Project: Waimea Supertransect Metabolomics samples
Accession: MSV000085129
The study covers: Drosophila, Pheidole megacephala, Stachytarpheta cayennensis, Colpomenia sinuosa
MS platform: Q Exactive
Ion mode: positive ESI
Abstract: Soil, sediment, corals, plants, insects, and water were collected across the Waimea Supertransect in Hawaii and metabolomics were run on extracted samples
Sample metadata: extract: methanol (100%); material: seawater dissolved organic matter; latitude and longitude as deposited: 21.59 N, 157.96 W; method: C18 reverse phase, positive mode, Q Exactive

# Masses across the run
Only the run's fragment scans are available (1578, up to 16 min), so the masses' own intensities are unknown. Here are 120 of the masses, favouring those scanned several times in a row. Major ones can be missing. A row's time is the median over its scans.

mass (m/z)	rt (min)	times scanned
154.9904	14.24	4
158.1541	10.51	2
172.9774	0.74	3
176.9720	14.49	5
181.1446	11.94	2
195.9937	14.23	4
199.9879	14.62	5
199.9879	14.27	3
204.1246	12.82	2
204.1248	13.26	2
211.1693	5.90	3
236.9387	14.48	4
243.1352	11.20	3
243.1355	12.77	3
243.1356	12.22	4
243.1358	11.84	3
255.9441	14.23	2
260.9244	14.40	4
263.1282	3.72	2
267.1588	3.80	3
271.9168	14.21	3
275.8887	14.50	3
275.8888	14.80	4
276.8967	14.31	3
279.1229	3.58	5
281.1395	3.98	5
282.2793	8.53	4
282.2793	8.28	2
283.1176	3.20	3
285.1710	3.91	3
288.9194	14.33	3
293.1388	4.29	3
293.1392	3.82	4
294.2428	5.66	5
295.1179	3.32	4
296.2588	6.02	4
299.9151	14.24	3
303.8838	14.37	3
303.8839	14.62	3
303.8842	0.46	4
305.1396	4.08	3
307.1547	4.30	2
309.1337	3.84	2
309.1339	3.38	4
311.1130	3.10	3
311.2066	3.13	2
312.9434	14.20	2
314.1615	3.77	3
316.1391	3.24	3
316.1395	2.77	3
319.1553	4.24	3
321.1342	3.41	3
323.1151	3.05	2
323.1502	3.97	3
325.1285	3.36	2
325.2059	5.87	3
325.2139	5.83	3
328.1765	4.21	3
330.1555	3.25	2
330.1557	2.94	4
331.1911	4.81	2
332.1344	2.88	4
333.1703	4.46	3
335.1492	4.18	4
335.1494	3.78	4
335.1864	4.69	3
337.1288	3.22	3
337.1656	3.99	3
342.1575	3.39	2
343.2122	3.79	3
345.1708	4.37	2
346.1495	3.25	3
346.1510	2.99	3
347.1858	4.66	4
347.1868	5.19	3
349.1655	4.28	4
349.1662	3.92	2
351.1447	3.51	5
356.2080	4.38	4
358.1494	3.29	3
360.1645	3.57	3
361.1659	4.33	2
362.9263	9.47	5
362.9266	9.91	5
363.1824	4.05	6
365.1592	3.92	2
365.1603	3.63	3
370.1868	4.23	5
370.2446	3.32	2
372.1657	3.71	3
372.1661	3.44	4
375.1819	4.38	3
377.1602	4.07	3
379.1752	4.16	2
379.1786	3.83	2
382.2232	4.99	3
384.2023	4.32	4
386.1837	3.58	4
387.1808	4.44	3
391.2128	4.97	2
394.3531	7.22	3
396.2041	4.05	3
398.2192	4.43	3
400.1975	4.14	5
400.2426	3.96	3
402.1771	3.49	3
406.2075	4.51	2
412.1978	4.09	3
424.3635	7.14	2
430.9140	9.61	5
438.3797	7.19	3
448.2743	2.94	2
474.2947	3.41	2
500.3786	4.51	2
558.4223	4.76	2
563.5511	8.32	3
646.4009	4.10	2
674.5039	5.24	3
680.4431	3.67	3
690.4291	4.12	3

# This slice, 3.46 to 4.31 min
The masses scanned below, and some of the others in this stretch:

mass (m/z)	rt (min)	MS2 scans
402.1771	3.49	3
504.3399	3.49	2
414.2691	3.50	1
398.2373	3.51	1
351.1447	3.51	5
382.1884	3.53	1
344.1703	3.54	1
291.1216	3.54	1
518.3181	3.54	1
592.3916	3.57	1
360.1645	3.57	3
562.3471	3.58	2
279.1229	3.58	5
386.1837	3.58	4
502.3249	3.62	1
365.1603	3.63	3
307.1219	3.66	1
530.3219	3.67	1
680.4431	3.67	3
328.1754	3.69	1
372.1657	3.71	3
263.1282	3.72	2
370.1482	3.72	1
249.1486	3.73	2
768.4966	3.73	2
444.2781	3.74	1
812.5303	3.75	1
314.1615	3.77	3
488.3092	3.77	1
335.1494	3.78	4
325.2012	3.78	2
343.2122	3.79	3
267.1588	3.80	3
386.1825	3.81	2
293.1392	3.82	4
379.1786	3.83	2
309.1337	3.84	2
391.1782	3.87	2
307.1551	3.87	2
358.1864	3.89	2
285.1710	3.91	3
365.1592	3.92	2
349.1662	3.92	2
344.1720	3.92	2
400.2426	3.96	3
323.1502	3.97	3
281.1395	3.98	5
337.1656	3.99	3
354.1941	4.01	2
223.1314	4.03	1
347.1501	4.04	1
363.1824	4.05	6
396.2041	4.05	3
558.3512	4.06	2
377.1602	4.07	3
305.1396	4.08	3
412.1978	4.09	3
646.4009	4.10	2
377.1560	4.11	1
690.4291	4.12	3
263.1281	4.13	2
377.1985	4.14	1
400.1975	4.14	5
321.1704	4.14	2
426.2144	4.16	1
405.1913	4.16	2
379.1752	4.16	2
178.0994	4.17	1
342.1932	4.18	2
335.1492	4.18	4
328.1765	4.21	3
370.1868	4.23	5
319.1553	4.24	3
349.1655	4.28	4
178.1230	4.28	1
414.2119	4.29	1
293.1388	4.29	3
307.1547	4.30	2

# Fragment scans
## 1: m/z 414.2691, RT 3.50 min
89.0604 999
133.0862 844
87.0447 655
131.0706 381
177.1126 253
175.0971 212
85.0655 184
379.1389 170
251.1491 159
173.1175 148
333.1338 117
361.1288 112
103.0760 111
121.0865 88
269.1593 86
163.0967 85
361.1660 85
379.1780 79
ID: Ion C18H40NO9+, likely [M+NH4]+ of C18H36O9; structure open. Confidence 0.97.

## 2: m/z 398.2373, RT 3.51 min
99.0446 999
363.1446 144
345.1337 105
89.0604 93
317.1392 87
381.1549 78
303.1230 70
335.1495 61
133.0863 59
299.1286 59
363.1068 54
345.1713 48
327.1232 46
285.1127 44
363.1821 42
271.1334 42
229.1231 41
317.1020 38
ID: Assigned product ions: 133.0863 C6H13O3+, 99.0446 C5H7O2+, 89.0604 C4H9O2+. Ion C17H36NO9+, likely [M+NH4]+ of C17H32O9; structure open. Confidence 0.95.
Ranked candidates for C17H32O9 [M+NH4]+: C=CC(=O)OCCOCCOCCOCCOCCOCCOCCO 44%; something else 56%

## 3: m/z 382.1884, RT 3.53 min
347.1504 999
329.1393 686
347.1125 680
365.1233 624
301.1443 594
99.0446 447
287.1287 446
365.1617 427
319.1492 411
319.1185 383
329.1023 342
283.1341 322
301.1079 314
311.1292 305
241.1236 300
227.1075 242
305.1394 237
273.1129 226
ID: Losses from the precursor: NH3 to 365.1617.

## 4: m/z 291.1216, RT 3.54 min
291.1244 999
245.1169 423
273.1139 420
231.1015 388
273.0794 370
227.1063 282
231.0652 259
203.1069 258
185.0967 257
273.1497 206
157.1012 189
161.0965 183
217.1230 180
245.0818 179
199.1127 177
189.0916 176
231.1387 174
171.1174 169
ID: Fragment formulas: 273.1139 C16H17O4+, 245.1169 C15H17O3+. The ion is C16H19O5+. Confidence 0.99.

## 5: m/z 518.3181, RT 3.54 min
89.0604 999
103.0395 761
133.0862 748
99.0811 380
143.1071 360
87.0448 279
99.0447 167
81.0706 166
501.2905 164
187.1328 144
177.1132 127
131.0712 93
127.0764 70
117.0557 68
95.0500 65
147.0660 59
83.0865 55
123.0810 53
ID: Assigned product ions: 133.0862 C6H13O3+, 103.0395 C4H7O3+, 99.0811 C6H11O+, 89.0604 C4H9O2+. Ion C22H48NO12+, likely [M+NH4]+ of C22H44O12; structure open. Confidence 0.98.

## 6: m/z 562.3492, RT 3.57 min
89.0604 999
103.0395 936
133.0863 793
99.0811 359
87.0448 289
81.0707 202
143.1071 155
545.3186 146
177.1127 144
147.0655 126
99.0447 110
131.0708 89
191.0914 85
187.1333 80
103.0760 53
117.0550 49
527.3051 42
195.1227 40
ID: By mass alone: 103.0395 C4H7O3+, 99.0447 C5H7O2+, 89.0604 C4H9O2+, 87.0448 C4H7O2+, 81.0707 C6H9+. Formula candidates: C30H48N3O7+ 0.23.

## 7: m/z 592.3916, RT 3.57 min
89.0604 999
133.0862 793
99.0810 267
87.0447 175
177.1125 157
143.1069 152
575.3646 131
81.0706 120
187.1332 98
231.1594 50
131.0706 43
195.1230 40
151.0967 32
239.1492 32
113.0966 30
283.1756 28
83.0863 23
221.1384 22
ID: Fragments: 133.0862 C6H13O3+, 99.0810 C6H11O+, 89.0604 C4H9O2+, 87.0447 C4H7O2+. Ion C26H58NO13+, likely [M+NH4]+ of C26H54O13; structure open. Confidence 0.99.

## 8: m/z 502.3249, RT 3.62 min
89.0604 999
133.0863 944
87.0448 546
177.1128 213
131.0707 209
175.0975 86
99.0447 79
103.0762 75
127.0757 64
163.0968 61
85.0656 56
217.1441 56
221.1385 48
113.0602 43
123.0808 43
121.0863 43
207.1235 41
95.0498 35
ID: The ion is C22H48NO11+. Confidence 1.00.
Ranked candidates: NCCOCCOCCOCCOCCOCCOCCOCCOCCOCCOCCO as [M+H]+ 14%; C=COCCOCCOCCOCCOCCOCCOCCOCCOCCOCCO as [M+NH4]+ 14%; 1,4,7,10,13,16,19,22,25,28,31-undecaoxacyclotritriacontane, C1COCCOCCOCCOCCOCCOCCOCCOCCOCCOCCO1 as [M+NH4]+ 6%; CC(C)(C)OC(=O)COCCOCCOCCOCCOCCOCCOCCOCCO as [M+NH4]+ 3%; something else 63%

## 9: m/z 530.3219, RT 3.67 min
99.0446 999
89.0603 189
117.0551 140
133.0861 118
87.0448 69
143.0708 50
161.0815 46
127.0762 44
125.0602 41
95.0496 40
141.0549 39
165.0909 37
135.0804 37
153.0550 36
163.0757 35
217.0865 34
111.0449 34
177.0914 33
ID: Tentatively C=CC(=O)OCCOCCOCCOCCOCCOCCOCCOCCOCCOCCO (C23H44O12, [M+NH4]+). Confidence 0.58.
Ranked candidates for C23H44O12 [M+NH4]+: C=CC(=O)OCCOCCOCCOCCOCCOCCOCCOCCOCCOCCO 58%; something else 42%

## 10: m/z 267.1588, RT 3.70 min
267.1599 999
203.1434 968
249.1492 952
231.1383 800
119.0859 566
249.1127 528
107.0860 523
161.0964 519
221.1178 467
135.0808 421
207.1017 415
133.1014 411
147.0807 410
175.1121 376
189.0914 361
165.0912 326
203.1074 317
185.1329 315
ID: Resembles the [M+H]+ spectrum of parthenolide (C=C1C(=O)OC2C1CCC(C)=CCCC1(C)OC21, m/z 249.1485); the precursor differs by +H2O. Ion formula C15H23O4+. The formula is firmer than the structure.

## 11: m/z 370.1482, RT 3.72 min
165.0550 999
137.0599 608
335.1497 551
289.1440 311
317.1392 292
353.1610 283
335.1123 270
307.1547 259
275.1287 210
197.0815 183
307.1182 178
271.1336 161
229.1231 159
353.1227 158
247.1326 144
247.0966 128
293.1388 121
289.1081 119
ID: Ion C17H24NO8+, likely [M+NH4]+ of C17H20O8; structure open. Confidence 0.95.

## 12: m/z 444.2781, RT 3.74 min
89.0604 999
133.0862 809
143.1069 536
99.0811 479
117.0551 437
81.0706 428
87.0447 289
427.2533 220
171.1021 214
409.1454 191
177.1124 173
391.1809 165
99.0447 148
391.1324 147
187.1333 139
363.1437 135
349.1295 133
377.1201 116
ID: Ion C19H42NO10+, likely [M+NH4]+ of C19H38O10; structure open. Confidence 0.95.

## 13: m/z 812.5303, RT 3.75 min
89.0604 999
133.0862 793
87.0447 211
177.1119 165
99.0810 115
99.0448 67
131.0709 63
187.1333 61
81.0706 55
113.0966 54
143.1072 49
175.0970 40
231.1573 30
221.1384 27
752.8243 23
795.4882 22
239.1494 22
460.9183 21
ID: By mass alone: 99.0448 C5H7O2+, 89.0604 C4H9O2+, 87.0447 C4H7O2+, 81.0706 C6H9+.

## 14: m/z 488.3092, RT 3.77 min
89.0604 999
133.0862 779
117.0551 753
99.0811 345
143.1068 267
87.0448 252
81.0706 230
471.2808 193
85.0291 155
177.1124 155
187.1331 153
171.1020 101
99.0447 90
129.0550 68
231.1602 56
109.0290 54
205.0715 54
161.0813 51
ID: Ion C21H46NO11+, likely [M+NH4]+ of C21H42O11; structure open. Confidence 0.96.

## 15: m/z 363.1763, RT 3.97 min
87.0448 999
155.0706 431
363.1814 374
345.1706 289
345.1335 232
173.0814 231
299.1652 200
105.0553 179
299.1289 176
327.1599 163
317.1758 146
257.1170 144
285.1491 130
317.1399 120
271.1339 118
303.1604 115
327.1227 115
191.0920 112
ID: By mass alone: 105.0553 C4H9O3+, 87.0448 C4H7O2+.

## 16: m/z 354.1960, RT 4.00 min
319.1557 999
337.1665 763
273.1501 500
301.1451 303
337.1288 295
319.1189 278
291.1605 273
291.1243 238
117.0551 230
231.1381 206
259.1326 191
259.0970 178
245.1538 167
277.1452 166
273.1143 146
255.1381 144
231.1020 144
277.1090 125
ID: By mass alone: 117.0551 C5H9O3+.

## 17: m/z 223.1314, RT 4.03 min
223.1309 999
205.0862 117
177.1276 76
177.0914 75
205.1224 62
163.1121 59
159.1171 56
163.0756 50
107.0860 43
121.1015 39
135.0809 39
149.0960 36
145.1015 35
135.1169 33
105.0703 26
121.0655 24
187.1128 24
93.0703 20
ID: Losses from the precursor: H2O to 205.1224, CH2O2 to 177.1276. By mass alone: 159.1171 C12H15+, 145.1015 C11H13+, 135.1169 C10H15+, 121.1015 C9H13+, 105.0703 C8H9+.

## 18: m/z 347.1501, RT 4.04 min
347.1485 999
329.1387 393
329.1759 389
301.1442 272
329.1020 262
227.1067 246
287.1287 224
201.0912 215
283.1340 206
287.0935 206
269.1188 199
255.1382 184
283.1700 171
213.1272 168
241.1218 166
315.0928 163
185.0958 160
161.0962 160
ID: Losses from the precursor: CH2O2 to 301.1442, C2H4O2 to 287.1287, CH2O2 + H2O to 283.1340. The ion is C19H23O6+. This scan alone may not settle the call. Confidence 0.95.

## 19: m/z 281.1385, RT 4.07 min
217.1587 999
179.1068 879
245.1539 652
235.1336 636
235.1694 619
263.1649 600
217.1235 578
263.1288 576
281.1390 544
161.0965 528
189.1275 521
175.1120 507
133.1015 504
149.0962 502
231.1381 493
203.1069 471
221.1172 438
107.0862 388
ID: Losses from the precursor: H2O to 263.1288, CH2O2 to 235.1336, CH2O2 + H2O to 217.1235, C5H8O4 to 149.0962. Fragments: 235.1336 C14H19O3+, 179.1068 C11H15O2+. Ion C15H21O5+, likely [M+H]+ of C15H20O5; structure open. Confidence 0.82.

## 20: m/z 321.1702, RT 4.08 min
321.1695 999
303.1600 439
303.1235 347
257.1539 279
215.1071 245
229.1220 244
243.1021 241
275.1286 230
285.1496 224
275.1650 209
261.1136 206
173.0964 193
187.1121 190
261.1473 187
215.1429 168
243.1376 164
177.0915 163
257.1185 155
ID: Losses from the precursor: H2O to 303.1600, 2 H2O to 285.1496, C2H6O to 275.1286, CH2O2 + H2O to 257.1539. Ion C18H25O5+, likely [M+H]+ of C18H24O5; structure open. Confidence 0.77.

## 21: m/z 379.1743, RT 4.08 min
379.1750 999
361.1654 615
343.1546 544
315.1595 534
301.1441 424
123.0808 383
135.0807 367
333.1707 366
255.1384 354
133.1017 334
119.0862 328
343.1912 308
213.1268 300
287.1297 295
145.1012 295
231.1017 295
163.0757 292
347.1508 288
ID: Losses from the precursor: H2O to 361.1654, 2 H2O to 343.1546, CH2O2 to 333.1707, CH2O2 + H2O to 315.1595. Best ion formula, uncertain: C20H27O7+. Confidence 0.78.

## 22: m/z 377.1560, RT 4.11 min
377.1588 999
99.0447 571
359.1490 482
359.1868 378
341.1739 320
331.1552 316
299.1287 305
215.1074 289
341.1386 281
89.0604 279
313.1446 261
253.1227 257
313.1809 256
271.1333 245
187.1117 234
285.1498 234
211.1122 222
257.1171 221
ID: Best ion formula, uncertain: C18H26NaO7+. Another ion of the same compound would help confirm this. Confidence 0.70.

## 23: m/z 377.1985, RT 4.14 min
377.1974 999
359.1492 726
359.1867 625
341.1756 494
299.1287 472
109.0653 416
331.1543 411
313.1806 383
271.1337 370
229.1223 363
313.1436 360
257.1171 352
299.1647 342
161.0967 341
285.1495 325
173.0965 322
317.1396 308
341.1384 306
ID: Ion C21H29O6+, likely [M+H]+ of C21H28O6; structure open. This scan alone may not settle the call. Confidence 0.80.

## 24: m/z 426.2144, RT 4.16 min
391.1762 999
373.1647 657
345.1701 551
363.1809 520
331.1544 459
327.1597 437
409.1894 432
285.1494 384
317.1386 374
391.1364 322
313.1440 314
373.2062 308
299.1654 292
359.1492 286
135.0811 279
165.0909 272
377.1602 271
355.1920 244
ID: Losses from the precursor: NH3 to 409.1894. Fragment formulas: 391.1762 C21H27O7+, 373.1647 C21H25O6+, 363.1809 C20H27O6+, 345.1701 C20H25O5+. Best ion formula, uncertain: C21H32NO8+. Confidence 0.60.

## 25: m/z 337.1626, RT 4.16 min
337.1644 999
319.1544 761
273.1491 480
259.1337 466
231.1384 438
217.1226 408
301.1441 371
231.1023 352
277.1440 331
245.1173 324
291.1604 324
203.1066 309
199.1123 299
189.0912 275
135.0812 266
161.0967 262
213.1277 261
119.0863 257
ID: Losses from the precursor: H2O to 319.1544. Ion C18H25O6+, likely [M+H]+ of C18H24O6; structure open. Confidence 0.88.

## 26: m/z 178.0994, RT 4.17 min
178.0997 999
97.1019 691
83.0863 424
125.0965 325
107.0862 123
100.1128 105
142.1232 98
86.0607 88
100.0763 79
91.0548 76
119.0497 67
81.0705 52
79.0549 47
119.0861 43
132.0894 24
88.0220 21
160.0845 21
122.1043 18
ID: Losses from the precursor: HCl to 142.1232. Tentatively 8-chlorooctanamide, NC(=O)CCCCCCCCl (C8H16ClNO, [M+H]+). Confidence 0.64.
Ranked candidates for C8H16ClNO [M+H]+: 8-chlorooctanamide, NC(=O)CCCCCCCCl 64%; something else 36%

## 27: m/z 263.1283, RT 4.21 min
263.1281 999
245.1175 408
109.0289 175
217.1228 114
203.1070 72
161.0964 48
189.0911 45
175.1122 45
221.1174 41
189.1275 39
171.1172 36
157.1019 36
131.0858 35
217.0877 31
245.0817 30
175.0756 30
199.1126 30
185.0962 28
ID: The ion is C15H19O4+. Confidence 1.00.

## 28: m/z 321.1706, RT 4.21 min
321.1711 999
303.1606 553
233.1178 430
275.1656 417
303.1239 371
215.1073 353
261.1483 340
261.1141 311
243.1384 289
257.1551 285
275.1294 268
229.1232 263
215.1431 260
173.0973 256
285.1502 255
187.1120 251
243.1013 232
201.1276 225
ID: The ion is C18H25O5+. Confidence 1.00.

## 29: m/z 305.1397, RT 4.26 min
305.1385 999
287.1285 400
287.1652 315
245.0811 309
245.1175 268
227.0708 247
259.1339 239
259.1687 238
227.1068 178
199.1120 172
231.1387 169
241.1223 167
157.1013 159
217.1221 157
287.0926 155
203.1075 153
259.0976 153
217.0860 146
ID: The ion is C17H21O5+. Confidence 1.00.

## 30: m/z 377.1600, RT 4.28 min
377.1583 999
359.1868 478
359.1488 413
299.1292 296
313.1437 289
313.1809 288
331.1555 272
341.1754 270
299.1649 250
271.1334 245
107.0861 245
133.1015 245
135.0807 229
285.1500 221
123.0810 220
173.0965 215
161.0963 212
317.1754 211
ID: Losses from the precursor: CH2O2 to 331.1555, CH2O2 + H2O to 313.1437. Ion C20H25O7+, likely [M+H]+ of C20H24O7; structure open. Confidence 0.75.
Ranked candidates for C20H24O7 [M+H]+: Shinjudilactone, CC1=CC(=O)C(O)C2(C)C1CC1OC(=O)CC3C(C)C4(O)C(=O)OCC13C42 7%; C=C(C)C1CC2OC(O)(C(=C)CC(=O)C=C(C)CC3OC(=O)C24OC34)C1O 5%; something else 88%

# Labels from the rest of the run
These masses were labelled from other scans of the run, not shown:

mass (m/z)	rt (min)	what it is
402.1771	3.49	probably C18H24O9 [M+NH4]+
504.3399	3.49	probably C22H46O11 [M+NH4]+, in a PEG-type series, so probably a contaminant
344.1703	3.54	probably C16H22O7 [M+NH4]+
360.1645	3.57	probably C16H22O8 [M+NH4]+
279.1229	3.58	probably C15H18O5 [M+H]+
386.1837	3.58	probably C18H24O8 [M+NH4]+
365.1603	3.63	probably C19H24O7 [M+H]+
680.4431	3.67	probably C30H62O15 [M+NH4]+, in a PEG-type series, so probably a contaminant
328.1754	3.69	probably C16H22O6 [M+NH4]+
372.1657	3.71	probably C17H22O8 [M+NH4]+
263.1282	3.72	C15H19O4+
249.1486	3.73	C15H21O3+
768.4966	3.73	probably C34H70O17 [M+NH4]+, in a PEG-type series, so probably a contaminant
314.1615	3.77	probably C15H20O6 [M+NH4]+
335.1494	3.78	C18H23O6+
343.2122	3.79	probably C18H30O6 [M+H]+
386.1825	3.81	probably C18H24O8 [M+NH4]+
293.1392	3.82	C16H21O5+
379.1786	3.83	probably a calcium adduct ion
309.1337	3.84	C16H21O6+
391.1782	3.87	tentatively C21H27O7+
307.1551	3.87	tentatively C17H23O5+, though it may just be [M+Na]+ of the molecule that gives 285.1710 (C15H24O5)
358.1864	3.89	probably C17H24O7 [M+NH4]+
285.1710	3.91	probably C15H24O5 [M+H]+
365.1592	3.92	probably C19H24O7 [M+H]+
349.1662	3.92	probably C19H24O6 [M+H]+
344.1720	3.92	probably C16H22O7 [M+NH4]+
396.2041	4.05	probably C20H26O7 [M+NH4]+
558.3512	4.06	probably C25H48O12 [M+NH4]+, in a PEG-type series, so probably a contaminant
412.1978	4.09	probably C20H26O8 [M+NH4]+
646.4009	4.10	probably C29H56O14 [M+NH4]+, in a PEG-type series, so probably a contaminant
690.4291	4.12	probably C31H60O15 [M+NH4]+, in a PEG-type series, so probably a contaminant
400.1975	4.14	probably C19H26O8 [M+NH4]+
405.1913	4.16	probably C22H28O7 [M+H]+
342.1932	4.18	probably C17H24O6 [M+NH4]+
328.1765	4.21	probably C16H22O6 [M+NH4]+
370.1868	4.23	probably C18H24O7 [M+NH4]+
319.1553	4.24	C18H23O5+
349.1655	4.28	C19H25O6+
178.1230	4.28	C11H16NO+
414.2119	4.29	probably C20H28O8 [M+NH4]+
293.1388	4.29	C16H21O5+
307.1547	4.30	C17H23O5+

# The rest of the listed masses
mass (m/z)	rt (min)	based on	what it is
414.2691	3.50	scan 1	probably C18H36O9 [M+NH4]+
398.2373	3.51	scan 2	probably C17H32O9 [M+NH4]+
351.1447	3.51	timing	probably [M+H-H2O]+ of the molecule that gives 386.1837 (C18H24O8)
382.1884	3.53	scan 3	no label
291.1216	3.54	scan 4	C16H19O5+
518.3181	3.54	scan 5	probably C22H44O12 [M+NH4]+, in a PEG-type series, so probably a contaminant
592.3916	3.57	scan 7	probably C26H54O13 [M+NH4]+, in a PEG-type series, so probably a contaminant
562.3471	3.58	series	likely a PEG-type polymer or detergent, in a series 44.026 Da apart in neutral mass
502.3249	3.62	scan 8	C22H48NO11+
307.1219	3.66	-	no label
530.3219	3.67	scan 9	tentatively C=CC(=O)OCCOCCOCCOCCOCCOCCOCCOCCOCCOCCO, C23H44O12 [M+NH4]+, usually a lab contaminant
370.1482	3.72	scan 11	probably C17H20O8 [M+NH4]+
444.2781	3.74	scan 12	probably C19H38O10 [M+NH4]+
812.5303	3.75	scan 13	no label
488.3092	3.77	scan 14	probably C21H42O11 [M+NH4]+
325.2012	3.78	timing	probably [M+H-H2O]+ of the molecule that gives 343.2122 (C18H30O6)
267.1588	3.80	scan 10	C15H23O4+
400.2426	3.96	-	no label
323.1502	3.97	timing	probably [M+H-H2O]+ of the molecule that gives 358.1864 (C17H24O7)
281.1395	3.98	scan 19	probably C15H20O5 [M+H]+
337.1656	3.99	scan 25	probably C18H24O6 [M+H]+
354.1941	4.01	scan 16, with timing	probably [M+NH4]+ of the molecule that gives 337.1656 (C18H24O6)
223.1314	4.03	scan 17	no label
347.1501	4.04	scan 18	probably C19H23O6+
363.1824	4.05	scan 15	no label
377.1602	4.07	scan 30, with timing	probably [M+H-H2O]+ of the molecule that gives 412.1978 (C20H26O8)
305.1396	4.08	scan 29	C17H21O5+
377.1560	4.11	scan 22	tentatively C18H26NaO7+
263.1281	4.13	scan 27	C15H19O4+
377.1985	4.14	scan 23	probably C21H28O6 [M+H]+
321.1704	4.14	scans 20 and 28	probably C18H24O5 [M+H]+
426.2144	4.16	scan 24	tentatively C21H32NO8+
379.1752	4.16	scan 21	tentatively C20H27O7+
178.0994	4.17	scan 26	tentatively 8-chlorooctanamide, C8H16ClNO [M+H]+
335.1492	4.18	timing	probably [M+H-H2O]+ of the molecule that gives 370.1868 (C18H24O7)

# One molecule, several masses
- At 3.58 min, 2 masses probably come from one molecule, C18H24O8: 386.1837 [M+NH4]+ and 351.1447 [M+H-H2O]+.
- At 3.79 min, 2 masses probably come from one molecule, C18H30O6: 343.2122 [M+H]+ and 325.2012 [M+H-H2O]+.
- At 3.89 min, 2 masses probably come from one molecule, C17H24O7: 358.1864 [M+NH4]+ and 323.1502 [M+H-H2O]+.
- At 3.99 min, 2 masses probably come from one molecule, C18H24O6: 337.1656 [M+H]+ and 354.1941 [M+NH4]+.
- At 4.09 min, 2 masses probably come from one molecule, C20H26O8: 412.1978 [M+NH4]+ and 377.1602 [M+H-H2O]+.
- At 4.23 min, 2 masses probably come from one molecule, C18H24O7: 370.1868 [M+NH4]+ and 335.1492 [M+H-H2O]+.